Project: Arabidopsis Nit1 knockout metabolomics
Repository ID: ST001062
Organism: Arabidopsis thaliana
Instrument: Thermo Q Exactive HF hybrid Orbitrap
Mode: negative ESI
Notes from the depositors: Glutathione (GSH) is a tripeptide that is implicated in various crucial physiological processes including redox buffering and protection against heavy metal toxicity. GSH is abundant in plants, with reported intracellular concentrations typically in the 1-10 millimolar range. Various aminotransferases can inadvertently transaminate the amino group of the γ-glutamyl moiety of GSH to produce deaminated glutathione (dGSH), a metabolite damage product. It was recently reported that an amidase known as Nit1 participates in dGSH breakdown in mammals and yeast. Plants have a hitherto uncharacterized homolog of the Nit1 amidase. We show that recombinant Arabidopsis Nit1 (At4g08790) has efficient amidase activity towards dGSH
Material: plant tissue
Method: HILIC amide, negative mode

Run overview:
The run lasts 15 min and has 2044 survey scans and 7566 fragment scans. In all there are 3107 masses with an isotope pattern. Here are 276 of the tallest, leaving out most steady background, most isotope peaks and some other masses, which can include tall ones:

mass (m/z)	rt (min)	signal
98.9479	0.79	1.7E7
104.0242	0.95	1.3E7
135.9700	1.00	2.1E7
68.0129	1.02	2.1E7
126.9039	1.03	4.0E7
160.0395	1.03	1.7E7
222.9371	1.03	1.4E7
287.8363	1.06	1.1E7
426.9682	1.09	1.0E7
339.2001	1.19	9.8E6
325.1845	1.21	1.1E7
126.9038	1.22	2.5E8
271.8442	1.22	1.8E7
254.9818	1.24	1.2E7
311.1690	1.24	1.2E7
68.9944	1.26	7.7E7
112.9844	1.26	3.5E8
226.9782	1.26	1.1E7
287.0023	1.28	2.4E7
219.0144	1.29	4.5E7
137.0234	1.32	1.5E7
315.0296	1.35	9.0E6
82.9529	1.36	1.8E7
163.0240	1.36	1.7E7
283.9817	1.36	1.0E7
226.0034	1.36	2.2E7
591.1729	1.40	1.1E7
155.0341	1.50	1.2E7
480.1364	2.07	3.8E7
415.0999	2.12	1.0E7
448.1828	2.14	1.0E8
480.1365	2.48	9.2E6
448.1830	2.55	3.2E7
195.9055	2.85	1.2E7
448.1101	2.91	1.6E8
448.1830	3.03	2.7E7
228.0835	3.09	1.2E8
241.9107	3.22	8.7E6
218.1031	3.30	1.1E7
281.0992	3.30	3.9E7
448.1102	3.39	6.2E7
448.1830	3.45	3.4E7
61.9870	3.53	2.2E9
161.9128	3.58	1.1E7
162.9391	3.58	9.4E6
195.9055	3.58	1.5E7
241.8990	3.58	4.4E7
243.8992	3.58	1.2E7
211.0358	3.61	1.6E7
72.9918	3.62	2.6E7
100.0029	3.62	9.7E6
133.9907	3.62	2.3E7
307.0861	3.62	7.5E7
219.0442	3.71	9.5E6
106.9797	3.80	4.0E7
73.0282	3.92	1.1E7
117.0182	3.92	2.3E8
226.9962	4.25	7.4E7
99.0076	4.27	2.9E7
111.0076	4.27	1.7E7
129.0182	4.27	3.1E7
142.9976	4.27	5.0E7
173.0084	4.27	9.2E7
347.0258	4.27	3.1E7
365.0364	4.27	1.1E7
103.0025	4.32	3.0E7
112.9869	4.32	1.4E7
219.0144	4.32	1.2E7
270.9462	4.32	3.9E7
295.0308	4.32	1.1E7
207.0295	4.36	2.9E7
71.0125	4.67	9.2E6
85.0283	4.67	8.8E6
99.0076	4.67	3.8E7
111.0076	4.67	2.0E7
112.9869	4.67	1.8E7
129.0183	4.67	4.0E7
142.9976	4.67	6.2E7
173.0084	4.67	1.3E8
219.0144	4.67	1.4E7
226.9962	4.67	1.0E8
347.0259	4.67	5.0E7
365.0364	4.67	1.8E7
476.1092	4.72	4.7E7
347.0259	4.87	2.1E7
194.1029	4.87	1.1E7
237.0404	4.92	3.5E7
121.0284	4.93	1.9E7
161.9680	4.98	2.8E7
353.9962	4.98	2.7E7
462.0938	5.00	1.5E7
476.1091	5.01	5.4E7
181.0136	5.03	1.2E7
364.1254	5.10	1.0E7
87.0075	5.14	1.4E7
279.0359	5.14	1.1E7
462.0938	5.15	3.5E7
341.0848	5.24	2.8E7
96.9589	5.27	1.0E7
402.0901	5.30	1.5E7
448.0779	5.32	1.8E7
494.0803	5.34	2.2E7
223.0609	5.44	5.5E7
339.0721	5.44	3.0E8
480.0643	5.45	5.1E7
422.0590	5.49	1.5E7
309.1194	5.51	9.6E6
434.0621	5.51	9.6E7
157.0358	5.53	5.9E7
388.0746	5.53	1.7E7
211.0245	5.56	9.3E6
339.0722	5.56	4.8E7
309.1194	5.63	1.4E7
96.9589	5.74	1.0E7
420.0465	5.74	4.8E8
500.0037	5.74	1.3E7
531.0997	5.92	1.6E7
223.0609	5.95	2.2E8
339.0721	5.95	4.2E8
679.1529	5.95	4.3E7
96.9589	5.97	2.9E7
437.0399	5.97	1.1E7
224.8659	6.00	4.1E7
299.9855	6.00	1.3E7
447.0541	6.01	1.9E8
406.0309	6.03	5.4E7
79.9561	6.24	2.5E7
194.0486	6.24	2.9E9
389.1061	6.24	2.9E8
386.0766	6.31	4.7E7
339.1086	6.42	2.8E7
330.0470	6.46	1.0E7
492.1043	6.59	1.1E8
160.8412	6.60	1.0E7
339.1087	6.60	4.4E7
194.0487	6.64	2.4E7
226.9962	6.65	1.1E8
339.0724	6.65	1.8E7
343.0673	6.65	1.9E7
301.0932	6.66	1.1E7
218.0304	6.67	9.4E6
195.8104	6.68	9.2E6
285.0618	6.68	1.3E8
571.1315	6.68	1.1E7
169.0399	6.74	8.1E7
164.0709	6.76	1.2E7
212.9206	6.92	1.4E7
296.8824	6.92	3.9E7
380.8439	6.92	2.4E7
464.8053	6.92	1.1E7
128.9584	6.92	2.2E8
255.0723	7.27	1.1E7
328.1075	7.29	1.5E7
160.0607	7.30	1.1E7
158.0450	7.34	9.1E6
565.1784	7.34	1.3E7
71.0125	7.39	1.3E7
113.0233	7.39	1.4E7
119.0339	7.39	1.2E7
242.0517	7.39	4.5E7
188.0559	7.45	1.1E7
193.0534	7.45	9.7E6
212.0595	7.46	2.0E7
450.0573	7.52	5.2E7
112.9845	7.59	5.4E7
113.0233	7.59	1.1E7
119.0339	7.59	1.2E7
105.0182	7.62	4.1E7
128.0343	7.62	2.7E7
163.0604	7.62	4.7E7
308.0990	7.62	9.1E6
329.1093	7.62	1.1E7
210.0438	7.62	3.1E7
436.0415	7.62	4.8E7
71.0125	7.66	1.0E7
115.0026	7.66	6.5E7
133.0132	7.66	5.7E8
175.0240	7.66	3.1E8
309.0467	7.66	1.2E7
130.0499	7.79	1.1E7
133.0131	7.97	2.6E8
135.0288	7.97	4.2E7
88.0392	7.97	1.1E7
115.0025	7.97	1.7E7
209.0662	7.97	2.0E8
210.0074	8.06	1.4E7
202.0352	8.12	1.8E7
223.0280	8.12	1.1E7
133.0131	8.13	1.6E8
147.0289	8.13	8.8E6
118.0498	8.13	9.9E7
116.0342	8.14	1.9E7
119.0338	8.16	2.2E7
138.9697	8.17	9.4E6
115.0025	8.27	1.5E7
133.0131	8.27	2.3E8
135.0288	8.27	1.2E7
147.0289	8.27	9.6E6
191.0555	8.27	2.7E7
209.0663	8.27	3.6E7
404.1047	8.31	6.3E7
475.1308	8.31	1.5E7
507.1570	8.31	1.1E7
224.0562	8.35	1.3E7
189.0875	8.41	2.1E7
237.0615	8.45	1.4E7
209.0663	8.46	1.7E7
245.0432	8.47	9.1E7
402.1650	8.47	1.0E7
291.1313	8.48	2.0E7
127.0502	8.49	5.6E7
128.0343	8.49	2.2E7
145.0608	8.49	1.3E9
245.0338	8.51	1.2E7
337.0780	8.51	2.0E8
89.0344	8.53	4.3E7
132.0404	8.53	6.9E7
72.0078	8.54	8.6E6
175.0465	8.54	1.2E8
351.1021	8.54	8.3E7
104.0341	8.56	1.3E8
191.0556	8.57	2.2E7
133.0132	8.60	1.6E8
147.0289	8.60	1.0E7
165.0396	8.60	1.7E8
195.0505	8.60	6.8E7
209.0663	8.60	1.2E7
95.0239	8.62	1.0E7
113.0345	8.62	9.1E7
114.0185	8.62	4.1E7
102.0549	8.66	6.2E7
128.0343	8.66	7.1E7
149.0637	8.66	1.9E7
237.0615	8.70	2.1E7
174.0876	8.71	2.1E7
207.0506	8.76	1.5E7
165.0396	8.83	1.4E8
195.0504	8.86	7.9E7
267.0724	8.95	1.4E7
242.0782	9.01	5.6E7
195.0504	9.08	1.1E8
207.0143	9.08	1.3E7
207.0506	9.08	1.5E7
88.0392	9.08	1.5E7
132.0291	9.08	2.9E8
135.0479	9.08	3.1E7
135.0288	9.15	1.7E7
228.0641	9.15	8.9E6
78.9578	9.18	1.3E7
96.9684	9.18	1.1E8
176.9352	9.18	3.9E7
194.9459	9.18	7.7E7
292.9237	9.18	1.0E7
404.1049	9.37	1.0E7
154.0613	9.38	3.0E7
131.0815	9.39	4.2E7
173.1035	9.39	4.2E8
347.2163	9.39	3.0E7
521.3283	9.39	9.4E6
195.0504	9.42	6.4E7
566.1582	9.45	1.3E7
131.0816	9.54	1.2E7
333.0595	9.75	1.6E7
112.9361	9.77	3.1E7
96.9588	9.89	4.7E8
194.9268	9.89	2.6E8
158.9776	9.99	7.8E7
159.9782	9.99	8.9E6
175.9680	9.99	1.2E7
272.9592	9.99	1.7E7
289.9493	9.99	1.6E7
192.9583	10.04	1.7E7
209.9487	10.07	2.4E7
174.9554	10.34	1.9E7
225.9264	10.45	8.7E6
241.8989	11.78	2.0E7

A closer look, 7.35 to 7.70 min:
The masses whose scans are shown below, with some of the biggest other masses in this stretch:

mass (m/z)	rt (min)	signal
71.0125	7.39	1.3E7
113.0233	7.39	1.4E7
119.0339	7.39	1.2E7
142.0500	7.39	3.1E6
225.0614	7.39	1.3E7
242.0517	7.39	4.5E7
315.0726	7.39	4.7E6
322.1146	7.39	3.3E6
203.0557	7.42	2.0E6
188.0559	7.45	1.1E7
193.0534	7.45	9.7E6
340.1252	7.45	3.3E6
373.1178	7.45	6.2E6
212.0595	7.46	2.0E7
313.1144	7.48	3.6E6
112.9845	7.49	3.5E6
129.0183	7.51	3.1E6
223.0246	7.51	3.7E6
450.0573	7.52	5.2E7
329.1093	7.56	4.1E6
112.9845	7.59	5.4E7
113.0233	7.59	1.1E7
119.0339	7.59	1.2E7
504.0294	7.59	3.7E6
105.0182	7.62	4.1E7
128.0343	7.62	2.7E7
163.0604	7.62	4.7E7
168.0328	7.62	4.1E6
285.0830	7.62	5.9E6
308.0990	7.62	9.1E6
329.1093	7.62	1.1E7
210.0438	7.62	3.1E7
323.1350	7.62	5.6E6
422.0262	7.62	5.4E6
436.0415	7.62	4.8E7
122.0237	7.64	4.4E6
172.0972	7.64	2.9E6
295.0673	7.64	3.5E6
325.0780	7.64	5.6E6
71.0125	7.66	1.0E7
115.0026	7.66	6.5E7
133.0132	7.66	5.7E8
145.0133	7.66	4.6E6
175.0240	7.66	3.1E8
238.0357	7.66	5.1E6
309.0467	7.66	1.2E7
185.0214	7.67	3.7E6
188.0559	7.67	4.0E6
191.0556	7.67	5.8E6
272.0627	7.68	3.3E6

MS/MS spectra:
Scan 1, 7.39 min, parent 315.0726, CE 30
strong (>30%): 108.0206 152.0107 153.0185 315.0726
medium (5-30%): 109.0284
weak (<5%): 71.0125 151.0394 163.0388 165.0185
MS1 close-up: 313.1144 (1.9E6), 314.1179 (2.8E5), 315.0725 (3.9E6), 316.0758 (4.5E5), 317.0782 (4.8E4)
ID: Neutral formula C13H16O9 ([M-H]-); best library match gentisic acid 5-O-beta-glucoside, SMILES O=C(O)c1cc(OC2OC(CO)C(O)C(O)C2O)ccc1O. Isomers are not excluded.
Peaks: 315.0726 = C13H15O9- precursor | 165.0185 = C8H5O4- (loss of C5H10O5) | 163.0388 = C9H7O3- (loss of C4H8O6) | 153.0185 = C7H5O4- (loss of C6H10O5) | 152.0107 = C7H4O4-• | 151.0394 = C8H7O3- (loss of C5H8O6) | 109.0284 = C6H5O2- | 108.0206 = C6H4O2-• | 71.0125 = C3H3O2-

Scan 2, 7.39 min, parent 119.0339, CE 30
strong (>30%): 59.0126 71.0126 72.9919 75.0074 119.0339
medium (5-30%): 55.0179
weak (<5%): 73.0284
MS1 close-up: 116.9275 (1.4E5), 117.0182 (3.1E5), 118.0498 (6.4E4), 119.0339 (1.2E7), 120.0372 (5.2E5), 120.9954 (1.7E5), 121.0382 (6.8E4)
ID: Composition C4H7O4-; not identified further.
Peaks: 119.0339 = C4H7O4- precursor | 75.0074 = C2H3O3- (loss of C2H4O) | 73.0284 = C3H5O2- (loss of CH2O2) | 72.9919 = C2HO3- (loss of C2H6O) | 71.0126 = C3H3O2- (loss of CH4O2) | 59.0126 = C2H3O2- (loss of C2H4O2) | 55.0179 = C3H3O- (loss of CH2O2 + H2O)

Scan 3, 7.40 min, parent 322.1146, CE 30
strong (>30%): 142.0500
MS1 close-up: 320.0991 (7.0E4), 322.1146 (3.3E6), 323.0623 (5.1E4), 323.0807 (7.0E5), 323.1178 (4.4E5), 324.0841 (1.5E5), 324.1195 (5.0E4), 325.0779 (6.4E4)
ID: Composition C12H20NO9-; not identified further.
Peaks: 142.0500 = C6H8NO3- (loss of C6H12O6)

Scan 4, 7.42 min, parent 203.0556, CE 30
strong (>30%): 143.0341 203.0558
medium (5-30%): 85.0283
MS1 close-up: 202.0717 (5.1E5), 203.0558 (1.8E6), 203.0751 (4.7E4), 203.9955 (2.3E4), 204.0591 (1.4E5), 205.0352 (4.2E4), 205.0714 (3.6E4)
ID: Ion formula probably C8H11O6-.
Peaks: 203.0558 = C8H11O6- precursor | 143.0341 = C6H7O4- (loss of C2H4O2) | 85.0283 = C4H5O2- (loss of C4H6O4)

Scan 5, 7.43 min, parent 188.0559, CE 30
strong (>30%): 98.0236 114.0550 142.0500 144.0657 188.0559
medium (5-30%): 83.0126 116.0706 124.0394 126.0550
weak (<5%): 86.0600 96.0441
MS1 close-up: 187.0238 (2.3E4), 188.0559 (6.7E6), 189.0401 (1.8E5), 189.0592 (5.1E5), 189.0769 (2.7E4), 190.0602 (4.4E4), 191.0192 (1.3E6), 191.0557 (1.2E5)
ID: Composition C7H10NO5-; not identified further.
Peaks: 188.0559 = C7H10NO5- precursor | 144.0657 = C6H10NO3- (loss of CO2) | 142.0500 = C6H8NO3- (loss of CH2O2) | 126.0550 = C6H8NO2- (loss of CH2O3) | 124.0394 = C6H6NO2- (loss of CH2O2 + H2O) | 116.0706 = C5H10NO2- (loss of C2O3) | 114.0550 = C5H8NO2- (loss of C2H2O3) | 98.0236 = C4H4NO2- (loss of C3H6O3) | 83.0126 = C4H3O2- (loss of C3H7NO3)

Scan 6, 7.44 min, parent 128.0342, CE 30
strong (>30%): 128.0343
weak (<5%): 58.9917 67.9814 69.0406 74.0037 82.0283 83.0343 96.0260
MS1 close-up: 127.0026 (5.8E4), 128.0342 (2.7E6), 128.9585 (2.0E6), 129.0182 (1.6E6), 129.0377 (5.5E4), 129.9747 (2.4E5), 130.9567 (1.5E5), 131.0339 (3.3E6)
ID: Ion formula probably C5H6NO3-. A better scan would help confirm this.

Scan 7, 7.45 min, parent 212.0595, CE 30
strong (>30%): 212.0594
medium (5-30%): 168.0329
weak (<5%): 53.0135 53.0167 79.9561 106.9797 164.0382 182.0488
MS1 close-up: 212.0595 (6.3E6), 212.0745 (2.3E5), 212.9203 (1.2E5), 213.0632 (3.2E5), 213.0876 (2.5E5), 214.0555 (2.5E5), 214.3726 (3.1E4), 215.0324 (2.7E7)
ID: Ion C6H14NO5S-, likely [M-H]- of C6H15NO5S; structure open.
Peaks: 212.0594 = C6H14NO5S- precursor | 182.0488 = C5H12NO4S- (loss of CH2O) | 168.0329 = C4H10NO4S- (loss of C2H4O) | 164.0382 = C5H10NO3S- (loss of CH4O2) | 106.9797 = C2H3O3S- (loss of C4H11NO2)
Chance of each structure for C6H15NO5S [M-H]-: O=S(=O)(O)CCN(CCO)CCO 45% | CC[N+]([O-])(CCO)CCS(=O)(=O)O (in silico) 7% | something else 48%

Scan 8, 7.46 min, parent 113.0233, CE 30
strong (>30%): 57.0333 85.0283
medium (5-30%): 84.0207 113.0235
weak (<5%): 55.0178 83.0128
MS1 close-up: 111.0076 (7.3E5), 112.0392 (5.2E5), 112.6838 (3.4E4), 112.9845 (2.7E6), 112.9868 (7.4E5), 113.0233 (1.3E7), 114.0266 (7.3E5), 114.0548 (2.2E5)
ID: Ion C5H5O3-, likely [M-H]- of C5H6O3; structure open.
Peaks: 113.0235 = C5H5O3- precursor | 85.0283 = C4H5O2- (loss of CO) | 83.0128 = C4H3O2- (loss of CH2O) | 57.0333 = C3H5O- (loss of C2O2) | 55.0178 = C3H3O- (loss of C2H2O2)
Chance of each structure for C5H6O3 [M-H]-: CC1=C(O)C(=O)CO1 39% | 2-methyloxolane-3,4-dione, CC1OCC(=O)C1=O 6% | 3-hydroxy-2H-pyran-5-one, O=C1C=C(O)COC1 4% | something else 51%

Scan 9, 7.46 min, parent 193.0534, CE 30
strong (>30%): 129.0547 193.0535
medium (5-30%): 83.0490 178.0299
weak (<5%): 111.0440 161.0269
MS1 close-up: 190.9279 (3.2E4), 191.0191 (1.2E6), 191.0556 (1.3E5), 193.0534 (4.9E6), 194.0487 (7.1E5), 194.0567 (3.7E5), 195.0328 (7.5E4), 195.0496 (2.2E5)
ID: Composition C7H13O4S-; not identified further.
Peaks: 193.0535 = C7H13O4S- precursor | 161.0269 = C6H9O3S- (loss of CH4O) | 129.0547 = C6H9O3- (loss of CH4OS) | 83.0490 = C5H7O- (loss of C2H6O3S)

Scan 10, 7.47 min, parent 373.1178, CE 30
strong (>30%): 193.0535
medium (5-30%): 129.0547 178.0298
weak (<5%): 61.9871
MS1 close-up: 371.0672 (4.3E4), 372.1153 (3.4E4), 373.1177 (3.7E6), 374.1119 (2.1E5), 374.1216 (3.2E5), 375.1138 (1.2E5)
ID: Mass differences fit C6H12O6 to 193.0535. Tentative formulas, best first: C14H21N4O6S- 0.11.

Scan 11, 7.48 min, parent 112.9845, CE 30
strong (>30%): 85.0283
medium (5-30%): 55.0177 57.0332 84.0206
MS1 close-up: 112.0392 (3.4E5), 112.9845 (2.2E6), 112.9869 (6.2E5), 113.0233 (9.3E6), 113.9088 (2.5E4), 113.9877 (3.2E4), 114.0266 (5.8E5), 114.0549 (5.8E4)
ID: Not annotated. The spectrum may be mixed.

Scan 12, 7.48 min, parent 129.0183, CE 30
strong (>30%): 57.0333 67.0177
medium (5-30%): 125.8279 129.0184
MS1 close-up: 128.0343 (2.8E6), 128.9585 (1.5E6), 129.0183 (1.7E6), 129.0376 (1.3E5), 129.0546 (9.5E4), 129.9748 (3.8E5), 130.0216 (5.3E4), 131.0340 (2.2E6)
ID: Composition C5H5O4-; not identified further. A better scan would help confirm this. The spectrum may be mixed.
Peaks: 129.0184 = C5H5O4- precursor | 67.0177 = C4H3O- (loss of CH2O3) | 57.0333 = C3H5O- (loss of C2O3)

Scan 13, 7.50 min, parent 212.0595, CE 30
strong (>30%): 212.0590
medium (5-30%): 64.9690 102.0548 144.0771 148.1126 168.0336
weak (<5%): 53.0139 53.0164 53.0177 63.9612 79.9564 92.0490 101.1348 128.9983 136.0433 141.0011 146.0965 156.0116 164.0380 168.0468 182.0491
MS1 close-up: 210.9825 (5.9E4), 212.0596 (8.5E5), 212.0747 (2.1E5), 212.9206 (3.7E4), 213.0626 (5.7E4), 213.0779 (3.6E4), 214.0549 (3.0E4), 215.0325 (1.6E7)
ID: Composition C6H14NO5S-; not identified further. A better scan would help confirm this.

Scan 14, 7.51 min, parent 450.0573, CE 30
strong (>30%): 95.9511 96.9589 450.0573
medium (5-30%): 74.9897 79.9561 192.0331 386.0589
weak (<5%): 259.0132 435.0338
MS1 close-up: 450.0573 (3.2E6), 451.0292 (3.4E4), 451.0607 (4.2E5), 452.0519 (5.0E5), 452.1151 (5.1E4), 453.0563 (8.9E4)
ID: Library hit: (Methylsulfinyl)pentyl glucosinolate; C13H25NO10S3; [M-H]-; CS(=O)CCCCCC(=NOS(=O)(=O)O)SC1OC(CO)C(O)C(O)C1O.
Peaks: 450.0573 = C13H24NO10S3- precursor | 259.0132 = C7H15O4S3- (loss of C6H9NO6) | 192.0331 = C6H10NO4S- | 96.9589 = HO4S- hydrogen sulfate | 74.9897 = C2H3OS-

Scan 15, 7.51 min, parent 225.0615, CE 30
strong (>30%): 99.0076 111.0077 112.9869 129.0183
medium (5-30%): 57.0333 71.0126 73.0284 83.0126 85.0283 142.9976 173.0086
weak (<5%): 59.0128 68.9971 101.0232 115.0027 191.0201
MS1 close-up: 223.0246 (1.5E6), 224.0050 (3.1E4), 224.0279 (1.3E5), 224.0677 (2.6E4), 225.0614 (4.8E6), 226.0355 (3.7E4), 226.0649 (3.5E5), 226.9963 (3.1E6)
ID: Composition C7H13O8-; not identified further.
Peaks: 173.0086 = C6H5O6- | 142.9976 = C5H3O5- | 129.0183 = C5H5O4- | 115.0027 = C4H3O4- | 112.9869 = C4HO4- | 111.0077 = C5H3O3- | 99.0076 = C4H3O3- | 85.0283 = C4H5O2- (loss of C3H8O6) | 83.0126 = C4H3O2- | 73.0284 = C3H5O2- (loss of C4H8O6) | 71.0126 = C3H3O2- (loss of C4H10O6) | 68.9971 = C3HO2- | 57.0333 = C3H5O- (loss of C4H8O7)

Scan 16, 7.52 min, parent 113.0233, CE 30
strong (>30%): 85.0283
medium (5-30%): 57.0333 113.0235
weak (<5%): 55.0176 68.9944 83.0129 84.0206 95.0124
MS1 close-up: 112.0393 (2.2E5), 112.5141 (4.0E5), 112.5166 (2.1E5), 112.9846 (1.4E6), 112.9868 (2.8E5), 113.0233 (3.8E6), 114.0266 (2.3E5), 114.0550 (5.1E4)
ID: Ion C5H5O3-, likely [M-H]- of C5H6O3; structure open.
Peaks: 113.0235 = C5H5O3- precursor | 95.0124 = C5H3O2- (loss of H2O) | 85.0283 = C4H5O2- (loss of CO) | 57.0333 = C3H5O- (loss of C2O2) | 55.0176 = C3H3O- (loss of C2H2O2)
Chance of each structure for C5H6O3 [M-H]-: CC1=C(O)C(=O)CO1 39% | 2-methyloxolane-3,4-dione, CC1OCC(=O)C1=O 6% | 3-hydroxy-2H-pyran-5-one, O=C1C=C(O)COC1 4% | something else 51%

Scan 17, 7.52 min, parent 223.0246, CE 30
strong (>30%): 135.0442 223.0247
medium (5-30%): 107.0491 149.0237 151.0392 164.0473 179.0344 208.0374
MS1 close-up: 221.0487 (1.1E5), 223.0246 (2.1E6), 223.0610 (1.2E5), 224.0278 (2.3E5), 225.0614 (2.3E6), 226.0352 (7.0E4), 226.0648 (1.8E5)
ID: Ion C10H7O6-, likely [M-H]- of C10H8O6; structure open.
Peaks: 223.0247 = C10H7O6- precursor | 179.0344 = C9H7O4- (loss of CO2) | 151.0392 = C8H7O3- (loss of C2O3) | 149.0237 = C8H5O3- (loss of C2H2O3) | 135.0442 = C8H7O2- (loss of C2O4) | 107.0491 = C7H7O- (loss of C3O5)
Chance of each structure for C10H8O6 [M-H]-: O=C1OC(=O)C2CC3C(=O)OC(=O)C3CC12 17% | CC12C(=O)OC(=O)C1C1(C)C(=O)OC(=O)C21 9% | Herbaric acid, O=C(O)CC1OC(=O)c2c(O)cc(O)cc21 5% | CC12C(=O)OC(=O)C1CC1C(=O)OC(=O)C12 3% | something else 66%

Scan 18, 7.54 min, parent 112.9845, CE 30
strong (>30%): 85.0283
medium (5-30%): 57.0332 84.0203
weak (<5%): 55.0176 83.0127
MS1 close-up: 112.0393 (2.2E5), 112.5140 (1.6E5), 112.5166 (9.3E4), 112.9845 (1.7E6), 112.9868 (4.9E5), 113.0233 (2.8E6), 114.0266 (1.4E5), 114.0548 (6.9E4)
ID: No annotation. The spectrum may be mixed.

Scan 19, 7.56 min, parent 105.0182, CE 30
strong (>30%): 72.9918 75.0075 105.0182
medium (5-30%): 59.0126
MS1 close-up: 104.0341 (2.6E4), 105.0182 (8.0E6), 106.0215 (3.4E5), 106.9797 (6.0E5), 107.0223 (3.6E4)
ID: Ion formula probably C3H5O4-.
Peaks: 105.0182 = C3H5O4- precursor | 75.0075 = C2H3O3- (loss of CH2O) | 72.9918 = C2HO3- (loss of CH4O) | 59.0126 = C2H3O2- (loss of CH2O2)

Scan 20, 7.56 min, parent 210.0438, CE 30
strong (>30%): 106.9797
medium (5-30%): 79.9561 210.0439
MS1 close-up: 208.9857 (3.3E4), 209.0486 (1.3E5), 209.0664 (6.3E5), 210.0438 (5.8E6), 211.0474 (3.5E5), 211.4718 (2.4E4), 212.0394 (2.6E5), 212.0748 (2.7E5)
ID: Ion C6H12NO5S-, likely [M-H]- of C6H13NO5S; structure open.
Peaks: 210.0439 = C6H12NO5S- precursor | 106.9797 = C2H3O3S- (loss of C4H9NO2)
Chance of each structure for C6H13NO5S [M-H]-: O=S(=O)(O)CC[N+]1([O-])CCOCC1 (in silico) 12% | CCON(CCS(=O)(=O)O)C(C)=O (in silico) 3% | something else 85%

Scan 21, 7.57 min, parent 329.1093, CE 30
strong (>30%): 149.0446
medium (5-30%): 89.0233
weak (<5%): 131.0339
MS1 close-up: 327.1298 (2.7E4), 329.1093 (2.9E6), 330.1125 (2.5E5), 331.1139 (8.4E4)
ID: Mass differences fit C6H12O6 to 149.0446. Small ions: 89.0233 C3H5O3-.

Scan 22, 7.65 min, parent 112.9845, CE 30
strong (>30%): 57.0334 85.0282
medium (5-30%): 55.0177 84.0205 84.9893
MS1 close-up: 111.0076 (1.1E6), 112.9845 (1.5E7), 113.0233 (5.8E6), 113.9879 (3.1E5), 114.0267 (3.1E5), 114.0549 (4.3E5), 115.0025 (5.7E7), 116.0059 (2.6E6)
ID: Composition C2F3O2-; not identified further. Much of the strong signal is not assigned to this ion.

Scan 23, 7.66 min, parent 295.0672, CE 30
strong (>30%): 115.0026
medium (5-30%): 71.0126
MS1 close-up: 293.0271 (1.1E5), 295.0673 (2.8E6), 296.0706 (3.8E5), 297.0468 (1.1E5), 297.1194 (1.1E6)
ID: Ion C10H15O10-, likely [M-H]- of C10H16O10; structure open.
Peaks: 115.0026 = C4H3O4- (loss of C6H12O6) | 71.0126 = C3H3O2-
Chance of each structure for C10H16O10 [M-H]-: O=C(O)C=CC(=O)OC(O)C(O)C(O)C(O)C(O)CO 14% | Malic acid-1-O-glucopyranoside, O=C(O)CC(OC1OC(CO)C(O)C(O)C1O)C(=O)O 7% | O=CC(OC(=O)C(O)CC(=O)O)C(O)C(O)C(O)CO 3% | something else 76%

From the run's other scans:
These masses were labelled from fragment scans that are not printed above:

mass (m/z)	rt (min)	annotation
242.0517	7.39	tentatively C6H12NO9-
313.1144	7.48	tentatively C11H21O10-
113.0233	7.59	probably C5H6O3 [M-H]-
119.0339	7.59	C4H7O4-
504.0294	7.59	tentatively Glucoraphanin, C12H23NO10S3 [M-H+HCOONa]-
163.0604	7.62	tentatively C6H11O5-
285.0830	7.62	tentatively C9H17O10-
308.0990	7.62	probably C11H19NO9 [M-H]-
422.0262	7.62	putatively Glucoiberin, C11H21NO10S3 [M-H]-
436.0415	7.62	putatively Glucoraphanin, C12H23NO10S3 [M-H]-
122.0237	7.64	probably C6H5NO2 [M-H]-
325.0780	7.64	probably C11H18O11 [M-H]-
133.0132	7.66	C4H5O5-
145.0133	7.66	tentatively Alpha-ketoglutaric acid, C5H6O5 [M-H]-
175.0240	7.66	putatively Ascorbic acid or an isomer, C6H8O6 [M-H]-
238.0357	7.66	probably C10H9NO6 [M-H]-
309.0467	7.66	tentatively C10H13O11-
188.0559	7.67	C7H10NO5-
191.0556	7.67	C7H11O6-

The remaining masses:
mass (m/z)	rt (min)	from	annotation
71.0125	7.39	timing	probably an in-source fragment of the molecule that gives 225.0614 (C7H13O8-)
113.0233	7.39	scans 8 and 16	probably C5H6O3 [M-H]-
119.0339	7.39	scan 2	C4H7O4-
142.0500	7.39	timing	probably an in-source fragment of the molecule that gives 322.1146 (C12H20NO9-)
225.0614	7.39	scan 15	C7H13O8-
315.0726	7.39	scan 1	putatively gentisic acid 5-O-beta-glucoside or an isomer, C13H16O9 [M-H]-
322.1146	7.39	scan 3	C12H20NO9-
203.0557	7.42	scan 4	tentatively C8H11O6-
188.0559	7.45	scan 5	C7H10NO5-
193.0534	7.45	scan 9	C7H13O4S-
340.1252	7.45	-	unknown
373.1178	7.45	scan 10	unknown
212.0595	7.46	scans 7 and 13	probably C6H15NO5S [M-H]-
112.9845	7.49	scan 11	unknown
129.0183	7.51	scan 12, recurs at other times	probably C5H5O4- (the spectrum may be mixed) (perhaps background, or a peak's tail)
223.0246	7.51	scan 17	probably C10H8O6 [M-H]-
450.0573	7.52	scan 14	putatively (Methylsulfinyl)pentyl glucosinolate, C13H25NO10S3 [M-H]-
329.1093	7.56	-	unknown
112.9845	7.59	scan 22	probably C2F3O2- (the spectrum may be mixed)
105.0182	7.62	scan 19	tentatively C3H5O4-
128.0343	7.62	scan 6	tentatively C5H6NO3-
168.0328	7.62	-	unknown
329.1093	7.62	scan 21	unknown
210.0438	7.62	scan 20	probably C6H13NO5S [M-H]-
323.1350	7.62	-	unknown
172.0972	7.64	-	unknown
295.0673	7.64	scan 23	probably C10H16O10 [M-H]-
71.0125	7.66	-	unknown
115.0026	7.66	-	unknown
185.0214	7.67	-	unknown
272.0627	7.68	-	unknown